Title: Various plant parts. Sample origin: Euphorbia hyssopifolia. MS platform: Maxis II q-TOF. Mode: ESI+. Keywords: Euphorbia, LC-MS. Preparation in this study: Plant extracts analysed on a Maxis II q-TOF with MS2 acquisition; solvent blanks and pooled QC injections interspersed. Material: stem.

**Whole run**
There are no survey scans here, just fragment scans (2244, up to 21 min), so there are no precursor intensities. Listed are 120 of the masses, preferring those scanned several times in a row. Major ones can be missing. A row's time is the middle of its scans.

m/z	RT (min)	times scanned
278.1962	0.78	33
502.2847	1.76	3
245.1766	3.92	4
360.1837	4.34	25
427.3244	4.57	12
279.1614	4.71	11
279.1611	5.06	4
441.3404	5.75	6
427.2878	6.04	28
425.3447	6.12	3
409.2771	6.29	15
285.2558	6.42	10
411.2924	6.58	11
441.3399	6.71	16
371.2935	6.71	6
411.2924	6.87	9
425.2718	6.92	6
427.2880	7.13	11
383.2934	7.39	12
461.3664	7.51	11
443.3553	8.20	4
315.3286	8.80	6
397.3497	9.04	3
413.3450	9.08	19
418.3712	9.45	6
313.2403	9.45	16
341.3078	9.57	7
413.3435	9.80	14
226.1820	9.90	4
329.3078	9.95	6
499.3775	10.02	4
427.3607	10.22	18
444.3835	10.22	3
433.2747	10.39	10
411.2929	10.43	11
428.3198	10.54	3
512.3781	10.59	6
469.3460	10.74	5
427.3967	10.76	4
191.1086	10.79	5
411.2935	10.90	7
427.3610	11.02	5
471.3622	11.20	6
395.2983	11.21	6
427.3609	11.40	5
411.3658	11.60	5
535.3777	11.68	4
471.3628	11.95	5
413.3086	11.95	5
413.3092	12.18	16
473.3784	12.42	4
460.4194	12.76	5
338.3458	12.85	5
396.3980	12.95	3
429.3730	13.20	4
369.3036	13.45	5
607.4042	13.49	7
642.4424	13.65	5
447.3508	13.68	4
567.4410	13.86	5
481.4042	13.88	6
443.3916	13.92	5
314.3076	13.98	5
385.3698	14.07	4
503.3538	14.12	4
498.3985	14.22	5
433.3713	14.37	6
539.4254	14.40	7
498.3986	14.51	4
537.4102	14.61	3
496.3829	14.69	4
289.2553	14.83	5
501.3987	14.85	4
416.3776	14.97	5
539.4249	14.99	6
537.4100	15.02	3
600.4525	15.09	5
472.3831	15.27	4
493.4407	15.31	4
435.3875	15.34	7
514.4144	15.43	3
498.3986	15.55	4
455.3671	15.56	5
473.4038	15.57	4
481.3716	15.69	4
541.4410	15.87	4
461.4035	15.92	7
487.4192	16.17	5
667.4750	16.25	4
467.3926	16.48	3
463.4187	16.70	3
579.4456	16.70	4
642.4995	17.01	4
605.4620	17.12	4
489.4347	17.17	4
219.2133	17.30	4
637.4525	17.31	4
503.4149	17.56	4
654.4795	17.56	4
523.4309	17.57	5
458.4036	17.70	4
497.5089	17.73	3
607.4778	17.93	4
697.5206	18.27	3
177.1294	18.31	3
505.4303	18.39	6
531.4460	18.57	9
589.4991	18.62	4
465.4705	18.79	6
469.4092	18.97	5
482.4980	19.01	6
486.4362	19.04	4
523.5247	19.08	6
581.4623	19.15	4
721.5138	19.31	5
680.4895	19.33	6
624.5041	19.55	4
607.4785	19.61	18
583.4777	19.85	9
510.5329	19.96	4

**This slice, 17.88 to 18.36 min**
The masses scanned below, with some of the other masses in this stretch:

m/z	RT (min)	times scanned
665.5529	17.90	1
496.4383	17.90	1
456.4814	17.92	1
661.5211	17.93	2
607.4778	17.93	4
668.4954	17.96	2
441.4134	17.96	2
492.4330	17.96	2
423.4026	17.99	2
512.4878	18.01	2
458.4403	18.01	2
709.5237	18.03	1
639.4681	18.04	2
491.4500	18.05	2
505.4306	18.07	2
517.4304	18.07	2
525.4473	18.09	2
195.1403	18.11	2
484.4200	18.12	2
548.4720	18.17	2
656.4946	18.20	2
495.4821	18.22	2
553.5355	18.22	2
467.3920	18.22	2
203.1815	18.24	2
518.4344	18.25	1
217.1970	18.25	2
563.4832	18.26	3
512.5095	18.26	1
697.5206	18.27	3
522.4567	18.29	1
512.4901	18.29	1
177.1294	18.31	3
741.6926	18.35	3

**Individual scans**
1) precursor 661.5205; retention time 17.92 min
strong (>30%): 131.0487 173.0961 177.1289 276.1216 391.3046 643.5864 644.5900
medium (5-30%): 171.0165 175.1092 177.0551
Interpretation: No formula scored well. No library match.

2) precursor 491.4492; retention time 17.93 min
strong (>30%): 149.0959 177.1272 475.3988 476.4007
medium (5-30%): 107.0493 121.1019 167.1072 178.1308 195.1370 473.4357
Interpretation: Losses from the precursor: H2O to 473.4357. By mass alone: 107.0493 C7H7O+. No formula scored well. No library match.

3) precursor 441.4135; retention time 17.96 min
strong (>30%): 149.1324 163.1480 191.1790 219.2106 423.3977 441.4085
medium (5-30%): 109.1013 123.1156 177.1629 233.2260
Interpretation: Likely formula C31H52O ([M+H]+, ion C31H53O+). (p = 0.92).
Annotated peaks:
  m/z 441.4085 precursor
  m/z 423.3977 C31H51+ loss of H2O
  m/z 233.2260 C17H29+
  m/z 219.2106 C16H27+
  m/z 191.1790 C14H23+
  m/z 163.1480 C12H19+
  m/z 109.1013 C8H13+

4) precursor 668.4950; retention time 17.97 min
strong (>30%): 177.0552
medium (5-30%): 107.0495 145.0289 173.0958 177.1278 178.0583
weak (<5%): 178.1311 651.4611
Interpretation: Ion formula probably C41H66NO6+. (p = 0.64).
Annotated peaks:
  m/z 177.1278 C12H17O+
  m/z 177.0552 C10H9O3+
  m/z 173.0958 C12H13O+
  m/z 145.0289 C9H5O2+
  m/z 107.0495 C7H7O+

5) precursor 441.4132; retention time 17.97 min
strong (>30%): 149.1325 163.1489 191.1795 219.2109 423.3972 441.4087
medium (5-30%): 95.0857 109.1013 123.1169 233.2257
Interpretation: The ion is C31H53O+. (p = 1.00).
Annotated peaks:
  m/z 441.4087 precursor
  m/z 423.3972 C31H51+ loss of H2O
  m/z 233.2257 C17H29+
  m/z 219.2109 C16H27+
  m/z 191.1795 C14H23+
  m/z 163.1489 C12H19+
  m/z 123.1169 C9H15+
  m/z 109.1013 C8H13+
  m/z 95.0857 C7H11+

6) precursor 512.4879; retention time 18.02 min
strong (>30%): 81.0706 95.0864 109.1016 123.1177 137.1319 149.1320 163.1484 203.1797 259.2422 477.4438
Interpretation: Likely formula C35H58O ([M+NH4]+, ion C35H62NO+). (p = 0.83).
Annotated peaks:
  m/z 477.4438 C35H57+ loss of H2O + NH3
  m/z 259.2422 C19H31+
  m/z 203.1797 C15H23+
  m/z 163.1484 C12H19+
  m/z 137.1319 C10H17+
  m/z 123.1177 C9H15+
  m/z 109.1016 C8H13+
  m/z 95.0864 C7H11+
  m/z 81.0706 C6H9+

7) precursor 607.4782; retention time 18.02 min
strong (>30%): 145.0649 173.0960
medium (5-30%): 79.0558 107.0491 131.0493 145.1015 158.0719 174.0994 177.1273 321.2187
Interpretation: Ion formula probably C40H63O4+. A better scan would help confirm this. (p = 0.84).
Annotated peaks:
  m/z 177.1273 C12H17O+
  m/z 173.0960 C12H13O+
  m/z 145.1015 C11H13+
  m/z 145.0649 C10H9O+
  m/z 131.0493 C9H7O+
  m/z 107.0491 C7H7O+

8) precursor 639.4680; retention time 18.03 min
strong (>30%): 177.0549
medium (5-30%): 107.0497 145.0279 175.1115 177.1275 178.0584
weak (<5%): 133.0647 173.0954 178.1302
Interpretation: Ion formula probably C40H63O6+. Another ion of the same compound would help confirm this. (p = 0.53).
Annotated peaks:
  m/z 177.1275 C12H17O+
  m/z 177.0549 C10H9O3+
  m/z 175.1115 C12H15O+
  m/z 145.0279 C9H5O2+
  m/z 107.0497 C7H7O+

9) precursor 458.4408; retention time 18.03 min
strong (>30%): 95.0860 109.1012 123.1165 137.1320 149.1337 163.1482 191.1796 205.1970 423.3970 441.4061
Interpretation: Elutes with scan 3, and together they fit one molecule, C31H52O, as [M+H]+ there and [M+NH4]+ here. That would make the ion C31H56NO+.
Annotated peaks:
  m/z 423.3970 C31H51+ loss of H2O + NH3
  m/z 191.1796 C14H23+
  m/z 163.1482 C12H19+
  m/z 137.1320 C10H17+
  m/z 123.1165 C9H15+
  m/z 109.1012 C8H13+
  m/z 95.0860 C7H11+

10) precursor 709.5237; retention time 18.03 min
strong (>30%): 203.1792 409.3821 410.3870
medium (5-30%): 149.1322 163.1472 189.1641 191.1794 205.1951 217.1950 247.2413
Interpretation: No formula scored well. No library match.

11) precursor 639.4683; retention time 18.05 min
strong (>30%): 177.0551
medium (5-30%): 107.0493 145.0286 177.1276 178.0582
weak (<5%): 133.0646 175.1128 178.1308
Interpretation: Ion formula probably C40H63O6+. Another ion of the same compound would help confirm this. (p = 0.56).
Annotated peaks:
  m/z 177.1276 C12H17O+
  m/z 177.0551 C10H9O3+
  m/z 145.0286 C9H5O2+
  m/z 107.0493 C7H7O+

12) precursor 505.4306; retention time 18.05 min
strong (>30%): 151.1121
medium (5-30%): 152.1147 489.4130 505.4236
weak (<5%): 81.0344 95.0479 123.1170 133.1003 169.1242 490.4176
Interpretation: Formula candidates: C32H57O4+ 0.60. If right, neutral C32H56O4, [M+H]+. Under C32H57O4+: fragment formulas: 151.1121 C10H15O+, 81.0344 C5H5O+. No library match.

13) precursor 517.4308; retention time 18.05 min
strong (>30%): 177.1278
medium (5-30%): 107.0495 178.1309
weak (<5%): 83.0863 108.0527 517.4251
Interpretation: Formula candidates: C33H57O4+ 0.74. If right, neutral C33H56O4, [M+H]+. Under C33H57O4+: peaks explained: 177.1278 C12H17O+, 107.0495 C7H7O+. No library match.

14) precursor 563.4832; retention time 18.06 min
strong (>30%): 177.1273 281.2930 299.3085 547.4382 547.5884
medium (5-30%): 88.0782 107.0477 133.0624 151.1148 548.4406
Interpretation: No formula scored well. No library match.

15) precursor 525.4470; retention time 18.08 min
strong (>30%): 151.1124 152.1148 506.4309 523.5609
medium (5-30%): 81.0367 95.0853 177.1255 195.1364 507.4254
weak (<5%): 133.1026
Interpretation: Ion formula probably C34H57N2O2+. Another ion of the same compound would help confirm this. Some main peaks are unassigned, so the spectrum may be mixed.

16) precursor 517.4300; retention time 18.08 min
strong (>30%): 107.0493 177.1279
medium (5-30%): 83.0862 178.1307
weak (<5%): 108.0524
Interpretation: Level 4: C33H56O4 | [M+H]+.
Annotated peaks:
  m/z 177.1279 C12H17O+
  m/z 107.0493 C7H7O+
  m/z 83.0862 C6H11+

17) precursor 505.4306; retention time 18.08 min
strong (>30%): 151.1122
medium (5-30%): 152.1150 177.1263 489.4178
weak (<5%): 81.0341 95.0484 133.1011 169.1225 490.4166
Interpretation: Ion formula probably C32H57O4+. A better scan would help confirm this. (p = 0.64).
Annotated peaks:
  m/z 151.1122 C10H15O+

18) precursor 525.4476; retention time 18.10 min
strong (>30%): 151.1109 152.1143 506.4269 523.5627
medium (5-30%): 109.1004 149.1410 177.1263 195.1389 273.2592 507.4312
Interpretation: Ion formula probably C34H57N2O2+. Another ion of the same compound would help confirm this.

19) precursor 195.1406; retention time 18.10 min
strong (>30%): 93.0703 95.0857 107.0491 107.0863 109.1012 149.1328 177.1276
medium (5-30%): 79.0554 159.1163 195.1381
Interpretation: The ion is C12H19O2+. (p = 1.00).
Annotated peaks:
  m/z 195.1381 precursor
  m/z 177.1276 C12H17O+ loss of H2O
  m/z 159.1163 C12H15+ loss of 2 H2O
  m/z 109.1012 C8H13+ loss of C4H6O2
  m/z 107.0863 C8H11+ loss of C4H8O2
  m/z 107.0491 C7H7O+ loss of C5H12O
  m/z 95.0857 C7H11+ loss of C5H8O2
  m/z 93.0703 C7H9+ loss of C5H10O2

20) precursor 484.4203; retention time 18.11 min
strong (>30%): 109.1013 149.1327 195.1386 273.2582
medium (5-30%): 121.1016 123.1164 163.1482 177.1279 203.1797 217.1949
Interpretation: Ion formula probably C32H54NO2+. (p = 0.74).
Annotated peaks:
  m/z 273.2582 C20H33+
  m/z 217.1949 C16H25+
  m/z 203.1797 C15H23+
  m/z 195.1386 C12H19O2+
  m/z 177.1279 C12H17O+
  m/z 163.1482 C12H19+
  m/z 123.1164 C9H15+
  m/z 109.1013 C8H13+

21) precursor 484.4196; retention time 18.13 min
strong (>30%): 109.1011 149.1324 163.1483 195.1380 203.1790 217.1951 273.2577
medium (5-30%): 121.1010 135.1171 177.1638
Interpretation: Ion formula probably C32H54NO2+. (p = 0.74).
Annotated peaks:
  m/z 273.2577 C20H33+
  m/z 217.1951 C16H25+
  m/z 203.1790 C15H23+
  m/z 195.1380 C12H19O2+
  m/z 177.1638 C13H21+
  m/z 163.1483 C12H19+
  m/z 135.1171 C10H15+
  m/z 109.1011 C8H13+

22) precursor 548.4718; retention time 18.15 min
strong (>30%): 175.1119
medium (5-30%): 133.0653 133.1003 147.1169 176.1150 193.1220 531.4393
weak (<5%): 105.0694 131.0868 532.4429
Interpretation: Likely formula C34H58O4 ([M+NH4]+, ion C34H62NO4+). (p = 0.88).
Annotated peaks:
  m/z 531.4393 C34H59O4+ loss of NH3
  m/z 193.1220 C12H17O2+
  m/z 175.1119 C12H15O+
  m/z 133.0653 C9H9O+

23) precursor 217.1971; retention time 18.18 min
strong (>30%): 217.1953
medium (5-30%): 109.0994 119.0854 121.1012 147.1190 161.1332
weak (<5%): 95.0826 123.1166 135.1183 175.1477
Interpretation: The ion is C16H25+. A better scan would help confirm this. (p = 0.98).
Annotated peaks:
  m/z 217.1953 precursor
  m/z 175.1477 C13H19+ loss of C3H6
  m/z 161.1332 C12H17+ loss of C4H8
  m/z 123.1166 C9H15+ loss of C7H10
  m/z 119.0854 C9H11+ loss of C7H14

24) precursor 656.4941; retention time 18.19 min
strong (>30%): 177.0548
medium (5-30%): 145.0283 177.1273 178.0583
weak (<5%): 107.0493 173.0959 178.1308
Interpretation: Ion formula probably C40H66NO6+. (p = 0.54).
Annotated peaks:
  m/z 177.1273 C12H17O+
  m/z 177.0548 C10H9O3+
  m/z 145.0283 C9H5O2+
  m/z 107.0493 C7H7O+

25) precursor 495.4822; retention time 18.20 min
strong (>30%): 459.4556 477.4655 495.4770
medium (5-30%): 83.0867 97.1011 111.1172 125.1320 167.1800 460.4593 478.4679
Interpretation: The ion is C32H63O3+. (p = 0.99).
Annotated peaks:
  m/z 495.4770 precursor
  m/z 477.4655 C32H61O2+ loss of H2O
  m/z 459.4556 C32H59O+ loss of 2 H2O
  m/z 167.1800 C12H23+
  m/z 125.1320 C9H17+
  m/z 111.1172 C8H15+
  m/z 97.1011 C7H13+

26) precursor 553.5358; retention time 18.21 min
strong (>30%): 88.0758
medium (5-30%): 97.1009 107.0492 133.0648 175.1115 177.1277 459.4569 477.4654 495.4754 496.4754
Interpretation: Formula candidates: C34H69N2O3+ 0.61. If right, neutral C34H68N2O3, [M+H]+. Under C34H69N2O3+: assigned product ions: 495.4754 C32H63O3+, 477.4654 C32H61O2+, 459.4569 C32H59O+, 177.1277 C12H17O+, 175.1115 C12H15O+, 133.0648 C9H9O+, 107.0492 C7H7O+, 97.1009 C7H13+, 88.0758 C4H10NO+. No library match.

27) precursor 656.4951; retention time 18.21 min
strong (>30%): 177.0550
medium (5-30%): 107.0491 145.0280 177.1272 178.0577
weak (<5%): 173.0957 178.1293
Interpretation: Ion formula probably C40H66NO6+. (p = 0.54).
Annotated peaks:
  m/z 177.1272 C12H17O+
  m/z 177.0550 C10H9O3+
  m/z 173.0957 C12H13O+
  m/z 145.0280 C9H5O2+
  m/z 107.0491 C7H7O+

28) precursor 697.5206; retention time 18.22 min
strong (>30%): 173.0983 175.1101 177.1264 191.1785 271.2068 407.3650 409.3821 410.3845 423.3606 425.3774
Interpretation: No formula scored well. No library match.

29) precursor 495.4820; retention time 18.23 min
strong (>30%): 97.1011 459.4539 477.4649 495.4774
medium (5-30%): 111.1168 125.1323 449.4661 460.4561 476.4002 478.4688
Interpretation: By mass alone: 125.1323 C9H17+, 111.1168 C8H15+, 97.1011 C7H13+. No formula scored well. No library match.

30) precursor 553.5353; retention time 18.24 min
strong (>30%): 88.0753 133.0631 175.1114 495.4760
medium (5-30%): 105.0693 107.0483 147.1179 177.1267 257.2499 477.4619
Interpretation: Ion formula probably C34H69N2O3+. Another ion of the same compound would help confirm this. (p = 0.61).
Annotated peaks:
  m/z 495.4760 C32H63O3+ loss of C2H6N2
  m/z 177.1267 C12H17O+
  m/z 175.1114 C12H15O+
  m/z 105.0693 C8H9+
  m/z 88.0753 C4H10NO+

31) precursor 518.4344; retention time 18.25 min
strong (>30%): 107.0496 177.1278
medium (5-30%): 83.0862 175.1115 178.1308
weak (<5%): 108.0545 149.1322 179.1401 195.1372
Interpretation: By mass alone: 107.0496 C7H7O+, 83.0862 C6H11+. Formula candidates: C31H56N3O3+ 0.11. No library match.

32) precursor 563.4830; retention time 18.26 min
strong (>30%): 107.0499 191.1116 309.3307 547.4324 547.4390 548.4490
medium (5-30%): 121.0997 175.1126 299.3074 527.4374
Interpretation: Ion formula probably C34H63N2O4+. Another ion of the same compound would help confirm this. Some main peaks are unassigned, so the spectrum may be mixed.

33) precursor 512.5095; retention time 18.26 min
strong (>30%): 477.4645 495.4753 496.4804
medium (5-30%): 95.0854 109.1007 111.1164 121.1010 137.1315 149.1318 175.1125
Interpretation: Ion formula probably C32H66NO3+. (p = 0.61).
Annotated peaks:
  m/z 495.4753 C32H63O3+ loss of NH3
  m/z 111.1164 C8H15+
  m/z 109.1007 C8H13+
  m/z 95.0854 C7H11+

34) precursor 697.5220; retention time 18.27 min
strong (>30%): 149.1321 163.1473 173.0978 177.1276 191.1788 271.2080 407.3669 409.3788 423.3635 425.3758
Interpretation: No formula scored well. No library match.

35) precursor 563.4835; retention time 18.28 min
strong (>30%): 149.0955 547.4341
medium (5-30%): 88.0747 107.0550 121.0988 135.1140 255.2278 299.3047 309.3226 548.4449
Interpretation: Ion formula probably C34H63N2O4+. Another ion of the same compound would help confirm this. Some main peaks are unassigned, so the spectrum may be mixed.

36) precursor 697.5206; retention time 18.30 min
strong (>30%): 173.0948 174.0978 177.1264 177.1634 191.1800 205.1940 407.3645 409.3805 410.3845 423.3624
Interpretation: Ion formula probably C42H69N2O6+. Another ion of the same compound would help confirm this. (p = 0.53).
Annotated peaks:
  m/z 423.3624 C30H47O+
  m/z 409.3805 C25H49N2O2+
  m/z 407.3645 C25H47N2O2+
  m/z 191.1800 C14H23+
  m/z 177.1634 C13H21+

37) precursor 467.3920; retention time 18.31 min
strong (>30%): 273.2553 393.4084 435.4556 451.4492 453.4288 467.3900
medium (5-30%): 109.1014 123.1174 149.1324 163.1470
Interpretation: The ion is C32H51O2+. A better scan would help confirm this. Some main peaks are unassigned, so the spectrum may be mixed.

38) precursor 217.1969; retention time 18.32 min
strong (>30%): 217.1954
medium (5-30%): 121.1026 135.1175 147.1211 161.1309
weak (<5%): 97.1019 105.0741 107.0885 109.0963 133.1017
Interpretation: The ion is C16H25+.

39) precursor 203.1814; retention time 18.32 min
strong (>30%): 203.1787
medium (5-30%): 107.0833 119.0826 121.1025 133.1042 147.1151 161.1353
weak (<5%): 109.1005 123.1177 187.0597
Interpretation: The ion is C15H23+.

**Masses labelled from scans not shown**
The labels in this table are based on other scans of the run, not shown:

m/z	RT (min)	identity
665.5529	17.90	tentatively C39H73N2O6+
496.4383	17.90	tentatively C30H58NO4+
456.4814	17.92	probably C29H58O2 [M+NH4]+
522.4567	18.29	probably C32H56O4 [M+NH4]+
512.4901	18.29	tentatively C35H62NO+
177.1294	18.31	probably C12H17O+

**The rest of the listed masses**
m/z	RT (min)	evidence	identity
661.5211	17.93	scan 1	unknown
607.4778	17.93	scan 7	tentatively C40H63O4+
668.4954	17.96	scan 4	tentatively C41H66NO6+
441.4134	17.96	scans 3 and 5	probably C31H52O [M+H]+
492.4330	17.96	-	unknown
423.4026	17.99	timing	probably [M+H-H2O]+ of the molecule that gives 441.4134 (C31H52O)
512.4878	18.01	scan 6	probably C35H58O [M+NH4]+
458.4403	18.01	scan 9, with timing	probably [M+NH4]+ of the molecule that gives 441.4134 (C31H52O)
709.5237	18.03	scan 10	unknown
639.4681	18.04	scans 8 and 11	tentatively C40H63O6+
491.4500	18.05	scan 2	unknown
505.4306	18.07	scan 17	tentatively C32H57O4+
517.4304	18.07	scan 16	probably C33H56O4 [M+H]+
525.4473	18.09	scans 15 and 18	tentatively C34H57N2O2+ (the spectrum may be mixed)
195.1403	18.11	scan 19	C12H19O2+
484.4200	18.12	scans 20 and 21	tentatively C32H54NO2+
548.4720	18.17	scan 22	probably C34H58O4 [M+NH4]+
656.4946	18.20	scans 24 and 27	tentatively C40H66NO6+
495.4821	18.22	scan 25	C32H63O3+
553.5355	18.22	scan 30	tentatively C34H69N2O3+
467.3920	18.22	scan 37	probably C32H51O2+ (the spectrum may be mixed)
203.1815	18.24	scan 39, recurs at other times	probably C15H23+ (perhaps background, or a peak's tail)
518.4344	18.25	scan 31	unknown
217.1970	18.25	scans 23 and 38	probably C16H25+
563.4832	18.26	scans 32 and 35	tentatively C34H63N2O4+ (the spectrum may be mixed)
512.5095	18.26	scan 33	tentatively C32H66NO3+
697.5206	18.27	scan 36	tentatively C42H69N2O6+
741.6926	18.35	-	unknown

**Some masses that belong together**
- At 17.96 min, 3 masses probably come from one molecule, C31H52O: 441.4134 [M+H]+, 458.4403 [M+NH4]+ and 423.4026 [M+H-H2O]+.